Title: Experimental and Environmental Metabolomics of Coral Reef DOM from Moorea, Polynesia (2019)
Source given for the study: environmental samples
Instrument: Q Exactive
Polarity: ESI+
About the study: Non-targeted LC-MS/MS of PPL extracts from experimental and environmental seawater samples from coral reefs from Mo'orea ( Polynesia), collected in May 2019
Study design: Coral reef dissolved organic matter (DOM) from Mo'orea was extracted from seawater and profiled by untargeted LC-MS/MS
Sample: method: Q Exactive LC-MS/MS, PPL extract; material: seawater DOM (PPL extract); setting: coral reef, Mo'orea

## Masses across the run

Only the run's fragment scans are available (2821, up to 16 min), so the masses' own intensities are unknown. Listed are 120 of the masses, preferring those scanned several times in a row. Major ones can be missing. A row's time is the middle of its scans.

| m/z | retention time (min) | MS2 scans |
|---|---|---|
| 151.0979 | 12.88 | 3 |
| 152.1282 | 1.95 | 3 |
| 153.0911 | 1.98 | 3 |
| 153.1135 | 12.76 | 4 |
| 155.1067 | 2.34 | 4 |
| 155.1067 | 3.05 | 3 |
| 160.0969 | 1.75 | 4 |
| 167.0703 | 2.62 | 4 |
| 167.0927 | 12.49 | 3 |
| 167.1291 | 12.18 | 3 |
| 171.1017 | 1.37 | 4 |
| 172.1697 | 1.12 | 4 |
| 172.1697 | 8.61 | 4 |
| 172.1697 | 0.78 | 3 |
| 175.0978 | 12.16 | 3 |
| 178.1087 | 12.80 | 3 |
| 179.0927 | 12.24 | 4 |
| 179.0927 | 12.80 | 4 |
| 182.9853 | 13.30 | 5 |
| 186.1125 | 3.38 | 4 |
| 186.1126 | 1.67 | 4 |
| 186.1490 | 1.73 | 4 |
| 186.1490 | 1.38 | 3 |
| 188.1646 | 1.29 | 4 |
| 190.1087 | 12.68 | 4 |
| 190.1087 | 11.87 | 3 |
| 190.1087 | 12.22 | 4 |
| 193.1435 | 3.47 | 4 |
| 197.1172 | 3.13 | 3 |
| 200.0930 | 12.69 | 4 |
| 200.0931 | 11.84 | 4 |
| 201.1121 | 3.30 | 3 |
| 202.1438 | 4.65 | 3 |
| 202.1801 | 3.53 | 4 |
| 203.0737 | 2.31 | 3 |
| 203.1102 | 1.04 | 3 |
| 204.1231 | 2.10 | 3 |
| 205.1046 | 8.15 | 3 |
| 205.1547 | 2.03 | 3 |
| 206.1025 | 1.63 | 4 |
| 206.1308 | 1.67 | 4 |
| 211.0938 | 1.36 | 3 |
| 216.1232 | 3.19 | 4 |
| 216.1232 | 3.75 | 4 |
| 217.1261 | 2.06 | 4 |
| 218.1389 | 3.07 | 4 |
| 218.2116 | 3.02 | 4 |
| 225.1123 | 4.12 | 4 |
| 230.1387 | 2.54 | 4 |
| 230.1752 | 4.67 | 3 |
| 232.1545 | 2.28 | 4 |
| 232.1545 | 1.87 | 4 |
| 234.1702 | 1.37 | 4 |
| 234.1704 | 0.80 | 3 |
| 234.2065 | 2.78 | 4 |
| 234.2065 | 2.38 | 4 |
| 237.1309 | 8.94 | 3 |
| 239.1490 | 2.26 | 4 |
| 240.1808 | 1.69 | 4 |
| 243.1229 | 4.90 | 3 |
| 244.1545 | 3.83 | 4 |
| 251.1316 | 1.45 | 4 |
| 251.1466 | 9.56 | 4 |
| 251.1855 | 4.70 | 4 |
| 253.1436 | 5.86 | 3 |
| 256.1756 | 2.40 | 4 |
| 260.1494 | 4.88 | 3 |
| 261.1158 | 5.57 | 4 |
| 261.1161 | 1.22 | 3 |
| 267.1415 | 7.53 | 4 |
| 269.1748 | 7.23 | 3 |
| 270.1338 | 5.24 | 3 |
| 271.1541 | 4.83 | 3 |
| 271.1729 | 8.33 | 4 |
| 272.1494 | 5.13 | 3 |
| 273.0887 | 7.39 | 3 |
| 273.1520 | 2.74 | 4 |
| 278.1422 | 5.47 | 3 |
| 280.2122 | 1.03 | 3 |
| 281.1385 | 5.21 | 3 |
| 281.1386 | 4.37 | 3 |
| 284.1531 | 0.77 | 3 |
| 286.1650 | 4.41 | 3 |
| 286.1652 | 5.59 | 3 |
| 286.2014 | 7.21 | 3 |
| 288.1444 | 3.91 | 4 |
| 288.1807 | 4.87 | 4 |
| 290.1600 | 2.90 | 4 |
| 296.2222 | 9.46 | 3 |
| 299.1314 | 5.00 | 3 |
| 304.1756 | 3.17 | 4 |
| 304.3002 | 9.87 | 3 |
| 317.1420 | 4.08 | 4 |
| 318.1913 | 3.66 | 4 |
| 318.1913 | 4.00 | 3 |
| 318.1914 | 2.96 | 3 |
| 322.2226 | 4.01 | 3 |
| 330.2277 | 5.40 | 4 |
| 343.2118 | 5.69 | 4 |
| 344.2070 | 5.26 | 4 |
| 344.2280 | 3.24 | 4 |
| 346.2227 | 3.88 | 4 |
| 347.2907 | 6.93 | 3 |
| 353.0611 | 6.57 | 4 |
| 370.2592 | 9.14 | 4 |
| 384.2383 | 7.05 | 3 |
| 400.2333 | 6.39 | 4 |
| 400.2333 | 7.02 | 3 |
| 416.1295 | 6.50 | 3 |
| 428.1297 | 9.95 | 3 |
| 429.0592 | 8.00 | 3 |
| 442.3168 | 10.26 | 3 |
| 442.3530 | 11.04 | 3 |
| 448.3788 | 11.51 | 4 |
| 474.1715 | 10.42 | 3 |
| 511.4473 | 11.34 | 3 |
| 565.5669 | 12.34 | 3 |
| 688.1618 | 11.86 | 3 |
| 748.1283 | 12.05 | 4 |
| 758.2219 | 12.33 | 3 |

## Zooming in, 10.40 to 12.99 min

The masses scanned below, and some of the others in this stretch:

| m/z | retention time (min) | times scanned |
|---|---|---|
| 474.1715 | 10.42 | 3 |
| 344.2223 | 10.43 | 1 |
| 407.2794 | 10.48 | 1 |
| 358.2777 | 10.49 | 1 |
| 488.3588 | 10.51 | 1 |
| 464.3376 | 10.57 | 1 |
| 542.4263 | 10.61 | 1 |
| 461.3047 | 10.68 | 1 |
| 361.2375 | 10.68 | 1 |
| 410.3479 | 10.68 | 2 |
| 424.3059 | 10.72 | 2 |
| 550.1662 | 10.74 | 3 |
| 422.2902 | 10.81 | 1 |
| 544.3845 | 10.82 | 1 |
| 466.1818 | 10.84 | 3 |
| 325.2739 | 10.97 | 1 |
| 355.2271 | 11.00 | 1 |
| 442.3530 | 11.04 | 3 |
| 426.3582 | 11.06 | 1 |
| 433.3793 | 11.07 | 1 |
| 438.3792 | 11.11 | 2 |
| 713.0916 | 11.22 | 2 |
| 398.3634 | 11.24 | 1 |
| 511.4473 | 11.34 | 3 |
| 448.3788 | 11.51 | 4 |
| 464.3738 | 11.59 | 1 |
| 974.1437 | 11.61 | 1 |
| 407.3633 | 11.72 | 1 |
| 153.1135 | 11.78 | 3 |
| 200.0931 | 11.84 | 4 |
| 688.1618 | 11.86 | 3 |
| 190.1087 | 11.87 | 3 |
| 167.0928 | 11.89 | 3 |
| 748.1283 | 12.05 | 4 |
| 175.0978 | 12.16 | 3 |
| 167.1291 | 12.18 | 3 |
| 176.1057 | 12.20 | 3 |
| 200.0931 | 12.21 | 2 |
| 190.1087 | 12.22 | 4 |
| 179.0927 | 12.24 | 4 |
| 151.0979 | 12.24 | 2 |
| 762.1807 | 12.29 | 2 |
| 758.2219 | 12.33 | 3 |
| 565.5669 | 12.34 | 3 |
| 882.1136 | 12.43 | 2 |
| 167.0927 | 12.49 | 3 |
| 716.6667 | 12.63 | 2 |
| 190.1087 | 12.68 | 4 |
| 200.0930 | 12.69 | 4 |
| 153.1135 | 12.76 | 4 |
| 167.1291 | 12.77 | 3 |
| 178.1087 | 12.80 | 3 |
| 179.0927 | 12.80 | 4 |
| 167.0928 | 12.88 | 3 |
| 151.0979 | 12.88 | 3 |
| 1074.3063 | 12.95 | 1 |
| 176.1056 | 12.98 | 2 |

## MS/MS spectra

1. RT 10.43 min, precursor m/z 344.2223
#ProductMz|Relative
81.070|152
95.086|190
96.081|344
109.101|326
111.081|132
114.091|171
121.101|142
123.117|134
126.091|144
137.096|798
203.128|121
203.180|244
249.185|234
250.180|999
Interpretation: Tentative composition C21H30NO3+.
Peaks: m/z 250.180 C15H24NO2+ (C6H6O lost) | m/z 249.185 C16H25O2+ (C5H5NO lost) | m/z 203.180 C15H23+ | m/z 137.096 C9H13O+ | m/z 126.091 C7H12NO+ | m/z 123.117 C9H15+ | m/z 114.091 C6H12NO+ | m/z 111.081 C7H11O+ | m/z 109.101 C8H13+ | m/z 96.081 C6H10N+ | m/z 95.086 C7H11+ | m/z 81.070 C6H9+

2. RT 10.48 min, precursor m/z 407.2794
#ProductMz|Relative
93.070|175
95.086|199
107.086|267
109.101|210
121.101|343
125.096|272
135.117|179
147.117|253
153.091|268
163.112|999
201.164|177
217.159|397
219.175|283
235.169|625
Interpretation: C24H39O5+; most likely C24H38O5 as [M+H]+. No structure assigned.
Peaks: m/z 235.169 C15H23O2+ | m/z 219.175 C15H23O+ | m/z 217.159 C15H21O+ | m/z 201.164 C15H21+ | m/z 163.112 C11H15O+ | m/z 153.091 C9H13O2+ | m/z 147.117 C11H15+ | m/z 135.117 C10H15+ | m/z 125.096 C8H13O+ | m/z 109.101 C8H13+ | m/z 107.086 C8H11+ | m/z 95.086 C7H11+ | m/z 93.070 C7H9+

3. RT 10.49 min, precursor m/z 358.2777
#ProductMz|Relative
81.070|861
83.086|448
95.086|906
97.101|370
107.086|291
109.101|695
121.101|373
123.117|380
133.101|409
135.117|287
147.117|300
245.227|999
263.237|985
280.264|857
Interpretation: C20H40NO2S+ fits the precursor's mass; [M+H]+ of C20H39NO2S. Structure not assigned.
Peaks: m/z 280.264 C18H34NO+ (C2H6OS lost) | m/z 263.237 C18H31O+ | m/z 245.227 C18H29+ | m/z 147.117 C11H15+ | m/z 135.117 C10H15+ | m/z 123.117 C9H15+ | m/z 109.101 C8H13+ | m/z 107.086 C8H11+ | m/z 97.101 C7H13+ | m/z 95.086 C7H11+ | m/z 83.086 C6H11+ | m/z 81.070 C6H9+

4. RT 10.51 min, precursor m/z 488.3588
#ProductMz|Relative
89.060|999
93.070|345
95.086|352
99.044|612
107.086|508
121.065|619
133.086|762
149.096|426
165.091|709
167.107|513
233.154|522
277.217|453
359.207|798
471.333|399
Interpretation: The ion is C26H50NO7+.
Peaks: m/z 471.333 C26H47O7+ (NH3 lost) | m/z 359.207 C18H31O7+ | m/z 233.154 C15H21O2+ | m/z 167.107 C10H15O2+ | m/z 165.091 C10H13O2+ | m/z 121.065 C8H9O+ | m/z 107.086 C8H11+ | m/z 99.044 C5H7O2+ | m/z 95.086 C7H11+ | m/z 93.070 C7H9+

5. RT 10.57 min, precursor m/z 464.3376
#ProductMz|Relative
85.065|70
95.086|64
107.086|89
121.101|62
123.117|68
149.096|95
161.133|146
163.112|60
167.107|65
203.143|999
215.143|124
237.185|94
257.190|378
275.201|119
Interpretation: The ion is C27H46NO5+.
Peaks: m/z 275.201 C18H27O2+ | m/z 257.190 C18H25O+ | m/z 237.185 C15H25O2+ | m/z 215.143 C15H19O+ | m/z 203.143 C14H19O+ | m/z 167.107 C10H15O2+ | m/z 163.112 C11H15O+ | m/z 161.133 C12H17+ | m/z 123.117 C9H15+ | m/z 107.086 C8H11+ | m/z 95.086 C7H11+ | m/z 85.065 C5H9O+

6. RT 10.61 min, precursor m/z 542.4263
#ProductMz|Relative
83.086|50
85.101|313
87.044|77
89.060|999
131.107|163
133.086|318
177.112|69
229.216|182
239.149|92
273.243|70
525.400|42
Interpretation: C27H60NO9+; most likely C27H56O9 as [M+NH4]+. No structure assigned. Likely class: Organooxygen compounds.
Peaks: m/z 525.400 C27H57O9+ (NH3 lost) | m/z 273.243 C16H33O3+ | m/z 239.149 C10H23O6+ | m/z 229.216 C14H29O2+ | m/z 177.112 C8H17O4+ | m/z 131.107 C7H15O2+ | m/z 89.060 C4H9O2+ | m/z 87.044 C4H7O2+ | m/z 85.101 C6H13+ | m/z 83.086 C6H11+

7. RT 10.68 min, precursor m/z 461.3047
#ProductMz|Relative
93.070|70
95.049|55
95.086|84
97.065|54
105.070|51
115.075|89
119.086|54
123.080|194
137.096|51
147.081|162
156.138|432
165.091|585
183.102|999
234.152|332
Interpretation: Tentative composition C23H45N2O5S+. Another ion of the same compound would help confirm this.
Peaks: m/z 234.152 C11H24NO2S+ | m/z 183.102 C10H15O3+ | m/z 165.091 C10H13O2+ | m/z 156.138 C9H18NO+ | m/z 147.081 C10H11O+ | m/z 137.096 C9H13O+ | m/z 119.086 C9H11+ | m/z 115.075 C6H11O2+ | m/z 105.070 C8H9+ | m/z 97.065 C6H9O+ | m/z 95.086 C7H11+ | m/z 95.049 C6H7O+ | m/z 93.070 C7H9+

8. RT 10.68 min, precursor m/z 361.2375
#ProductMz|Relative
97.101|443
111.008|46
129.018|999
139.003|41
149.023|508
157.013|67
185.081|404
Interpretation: The ion is C22H33O4+. This scan alone may not settle the call.
Peaks: m/z 185.081 C9H13O4+ | m/z 149.023 C8H5O3+ | m/z 129.018 C5H5O4+ | m/z 111.008 C5H3O3+ | m/z 97.101 C7H13+

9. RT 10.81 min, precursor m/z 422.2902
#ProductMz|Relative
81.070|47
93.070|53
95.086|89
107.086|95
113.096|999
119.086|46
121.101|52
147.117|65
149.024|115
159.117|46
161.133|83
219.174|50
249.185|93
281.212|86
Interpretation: Tentative composition C24H40NO5+.
Peaks: m/z 281.212 C17H29O3+ | m/z 249.185 C16H25O2+ | m/z 219.174 C15H23O+ | m/z 161.133 C12H17+ | m/z 159.117 C12H15+ | m/z 149.024 C8H5O3+ | m/z 147.117 C11H15+ | m/z 119.086 C9H11+ | m/z 113.096 C7H13O+ | m/z 107.086 C8H11+ | m/z 95.086 C7H11+ | m/z 93.070 C7H9+ | m/z 81.070 C6H9+

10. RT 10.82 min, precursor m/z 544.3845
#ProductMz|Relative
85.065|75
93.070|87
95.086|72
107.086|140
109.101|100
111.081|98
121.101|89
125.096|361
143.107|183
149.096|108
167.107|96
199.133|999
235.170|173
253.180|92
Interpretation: C29H54NO8+; most likely C29H50O8 as [M+NH4]+. No structure assigned.
Peaks: m/z 253.180 C15H25O3+ | m/z 235.170 C15H23O2+ | m/z 199.133 C11H19O3+ | m/z 167.107 C10H15O2+ | m/z 143.107 C8H15O2+ | m/z 125.096 C8H13O+ | m/z 111.081 C7H11O+ | m/z 109.101 C8H13+ | m/z 107.086 C8H11+ | m/z 95.086 C7H11+ | m/z 93.070 C7H9+ | m/z 85.065 C5H9O+

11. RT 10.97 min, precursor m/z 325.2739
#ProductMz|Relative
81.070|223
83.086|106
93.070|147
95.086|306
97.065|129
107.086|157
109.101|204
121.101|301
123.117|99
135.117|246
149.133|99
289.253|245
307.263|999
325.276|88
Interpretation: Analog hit: FA 20:2 | [M+H]+ | delta +15.9949 | +O. Likely C20H36O3, observed as [M+H]+. Likely change: an extra oxygen (hydroxylated or oxidized form). The scaffold is a hypothesis.
Peaks: m/z 325.276 C20H37O3+ precursor | m/z 307.263 C20H35O2+ (H2O lost) | m/z 289.253 C20H33O+ (2 H2O lost) | m/z 149.133 C11H17+ | m/z 135.117 C10H15+ | m/z 123.117 C9H15+ | m/z 109.101 C8H13+ | m/z 107.086 C8H11+ | m/z 97.065 C6H9O+ | m/z 95.086 C7H11+ | m/z 93.070 C7H9+ | m/z 83.086 C6H11+ | m/z 81.070 C6H9+

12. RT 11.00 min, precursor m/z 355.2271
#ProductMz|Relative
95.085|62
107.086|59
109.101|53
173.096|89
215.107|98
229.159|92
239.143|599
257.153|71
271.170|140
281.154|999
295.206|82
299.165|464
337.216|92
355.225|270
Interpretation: The ion is C23H31O3+.
Peaks: m/z 355.225 C23H31O3+ precursor | m/z 337.216 C23H29O2+ (H2O lost) | m/z 299.165 C19H23O3+ (C4H8 lost) | m/z 295.206 C21H27O+ (C2H4O2 lost) | m/z 281.154 C19H21O2+ (C4H10O lost) | m/z 271.170 C18H23O2+ (C5H8O lost) | m/z 257.153 C17H21O2+ (C6H10O lost) | m/z 239.143 C17H19O+ | m/z 229.159 C16H21O+ | m/z 215.107 C14H15O2+ | m/z 173.096 C12H13O+ | m/z 109.101 C8H13+ | m/z 107.086 C8H11+ | m/z 95.085 C7H11+

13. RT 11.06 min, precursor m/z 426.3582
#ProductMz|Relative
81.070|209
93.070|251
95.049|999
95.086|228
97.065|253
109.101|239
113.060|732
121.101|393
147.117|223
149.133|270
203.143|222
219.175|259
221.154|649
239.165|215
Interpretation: The ion is C25H48NO4+.
Peaks: m/z 239.165 C14H23O3+ | m/z 221.154 C14H21O2+ | m/z 219.175 C15H23O+ | m/z 203.143 C14H19O+ | m/z 149.133 C11H17+ | m/z 147.117 C11H15+ | m/z 113.060 C6H9O2+ | m/z 109.101 C8H13+ | m/z 97.065 C6H9O+ | m/z 95.086 C7H11+ | m/z 95.049 C6H7O+ | m/z 93.070 C7H9+ | m/z 81.070 C6H9+

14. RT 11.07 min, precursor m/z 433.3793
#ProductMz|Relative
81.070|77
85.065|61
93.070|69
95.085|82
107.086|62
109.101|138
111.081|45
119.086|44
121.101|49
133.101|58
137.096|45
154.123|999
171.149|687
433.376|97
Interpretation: The ion is C27H49N2O2+.
Peaks: m/z 433.376 C27H49N2O2+ precursor | m/z 171.149 C9H19N2O+ | m/z 154.123 C9H16NO+ | m/z 137.096 C9H13O+ | m/z 119.086 C9H11+ | m/z 111.081 C7H11O+ | m/z 109.101 C8H13+ | m/z 107.086 C8H11+ | m/z 95.085 C7H11+ | m/z 93.070 C7H9+ | m/z 85.065 C5H9O+ | m/z 81.070 C6H9+

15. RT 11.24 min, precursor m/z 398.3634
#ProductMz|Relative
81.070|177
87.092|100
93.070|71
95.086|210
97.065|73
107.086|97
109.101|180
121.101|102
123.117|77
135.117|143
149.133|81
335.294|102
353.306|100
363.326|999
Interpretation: The ion is C24H48NO3+.
Peaks: m/z 363.326 C24H43O2+ (H2O + NH3 lost) | m/z 335.294 C22H39O2+ | m/z 149.133 C11H17+ | m/z 135.117 C10H15+ | m/z 123.117 C9H15+ | m/z 109.101 C8H13+ | m/z 107.086 C8H11+ | m/z 97.065 C6H9O+ | m/z 95.086 C7H11+ | m/z 93.070 C7H9+ | m/z 81.070 C6H9+

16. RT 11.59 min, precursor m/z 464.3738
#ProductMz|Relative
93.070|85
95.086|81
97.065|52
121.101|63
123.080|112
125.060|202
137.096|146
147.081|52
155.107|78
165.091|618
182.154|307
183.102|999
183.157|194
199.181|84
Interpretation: The ion is C28H50NO4+.
Peaks: m/z 183.102 C10H15O3+ | m/z 182.154 C11H20NO+ | m/z 165.091 C10H13O2+ | m/z 155.107 C9H15O2+ | m/z 147.081 C10H11O+ | m/z 137.096 C9H13O+ | m/z 125.060 C7H9O2+ | m/z 97.065 C6H9O+ | m/z 95.086 C7H11+ | m/z 93.070 C7H9+

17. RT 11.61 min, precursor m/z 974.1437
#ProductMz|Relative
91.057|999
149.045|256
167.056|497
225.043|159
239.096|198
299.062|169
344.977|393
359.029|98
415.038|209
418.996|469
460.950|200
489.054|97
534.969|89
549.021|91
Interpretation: Likely siloxane background ion.

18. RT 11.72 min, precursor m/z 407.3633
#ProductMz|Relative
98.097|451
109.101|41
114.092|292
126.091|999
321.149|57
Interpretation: The ion is C25H47N2O2+.
Peaks: m/z 126.091 C7H12NO+ | m/z 114.092 C6H12NO+ | m/z 109.101 C8H13+ | m/z 98.097 C6H12N+

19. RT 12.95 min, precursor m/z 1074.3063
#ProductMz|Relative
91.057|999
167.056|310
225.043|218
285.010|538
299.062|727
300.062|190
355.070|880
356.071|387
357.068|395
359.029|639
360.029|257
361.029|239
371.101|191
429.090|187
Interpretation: Likely siloxane background ion.

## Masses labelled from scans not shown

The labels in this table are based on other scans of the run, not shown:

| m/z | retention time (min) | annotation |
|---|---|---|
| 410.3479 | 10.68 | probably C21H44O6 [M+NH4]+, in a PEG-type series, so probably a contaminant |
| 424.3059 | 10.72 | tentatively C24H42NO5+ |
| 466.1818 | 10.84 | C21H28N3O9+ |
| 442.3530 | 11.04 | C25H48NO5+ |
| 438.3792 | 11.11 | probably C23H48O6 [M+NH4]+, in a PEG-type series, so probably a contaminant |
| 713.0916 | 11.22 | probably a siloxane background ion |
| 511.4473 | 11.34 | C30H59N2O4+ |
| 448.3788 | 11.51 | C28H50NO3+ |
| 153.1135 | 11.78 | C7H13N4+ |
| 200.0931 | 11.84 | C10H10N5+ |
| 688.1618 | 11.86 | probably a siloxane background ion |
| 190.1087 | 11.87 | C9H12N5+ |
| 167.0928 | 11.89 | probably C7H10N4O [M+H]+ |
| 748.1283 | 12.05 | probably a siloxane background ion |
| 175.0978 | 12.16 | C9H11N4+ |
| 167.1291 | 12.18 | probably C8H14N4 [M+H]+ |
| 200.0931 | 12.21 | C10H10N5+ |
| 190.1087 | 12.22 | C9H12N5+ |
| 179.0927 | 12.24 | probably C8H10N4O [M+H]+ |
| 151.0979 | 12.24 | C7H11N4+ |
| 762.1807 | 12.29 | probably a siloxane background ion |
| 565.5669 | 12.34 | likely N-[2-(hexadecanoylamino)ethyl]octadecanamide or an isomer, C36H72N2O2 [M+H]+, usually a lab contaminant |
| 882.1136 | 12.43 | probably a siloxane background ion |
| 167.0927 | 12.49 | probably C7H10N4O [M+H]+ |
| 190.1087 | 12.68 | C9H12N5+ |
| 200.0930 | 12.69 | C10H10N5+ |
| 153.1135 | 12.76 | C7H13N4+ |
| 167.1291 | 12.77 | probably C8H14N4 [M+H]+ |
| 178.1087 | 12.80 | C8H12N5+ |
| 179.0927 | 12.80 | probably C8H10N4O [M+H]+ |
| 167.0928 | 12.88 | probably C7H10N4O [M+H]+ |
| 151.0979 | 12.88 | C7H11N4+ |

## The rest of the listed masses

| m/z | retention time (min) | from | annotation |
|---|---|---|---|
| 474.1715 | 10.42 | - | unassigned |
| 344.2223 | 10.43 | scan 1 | tentatively C21H30NO3+ |
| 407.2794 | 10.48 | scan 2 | probably C24H38O5 [M+H]+ |
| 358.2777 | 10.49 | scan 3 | probably C20H39NO2S [M+H]+ |
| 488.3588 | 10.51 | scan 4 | C26H50NO7+, in a PEG-type series, so probably a contaminant |
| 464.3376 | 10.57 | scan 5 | C27H46NO5+ |
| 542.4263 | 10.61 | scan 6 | probably C27H56O9 [M+NH4]+, in a PEG-type series, so probably a contaminant |
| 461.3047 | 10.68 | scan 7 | tentatively C23H45N2O5S+ |
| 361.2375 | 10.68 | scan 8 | probably C22H33O4+ |
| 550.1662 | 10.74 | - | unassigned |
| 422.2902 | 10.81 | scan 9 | tentatively C24H40NO5+ |
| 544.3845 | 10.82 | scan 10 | probably C29H50O8 [M+NH4]+ |
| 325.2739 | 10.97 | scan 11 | probably C20H36O3 [M+H]+ |
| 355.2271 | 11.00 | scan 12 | C23H31O3+ |
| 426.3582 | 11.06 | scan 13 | C25H48NO4+ |
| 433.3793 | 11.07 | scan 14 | C27H49N2O2+ |
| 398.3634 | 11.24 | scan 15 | C24H48NO3+ |
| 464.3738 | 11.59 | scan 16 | C28H50NO4+ |
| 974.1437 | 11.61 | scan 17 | probably a siloxane background ion |
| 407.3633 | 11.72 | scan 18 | C25H47N2O2+ |
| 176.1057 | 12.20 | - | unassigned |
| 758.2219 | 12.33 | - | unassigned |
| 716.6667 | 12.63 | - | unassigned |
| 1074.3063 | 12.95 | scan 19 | probably a siloxane background ion |
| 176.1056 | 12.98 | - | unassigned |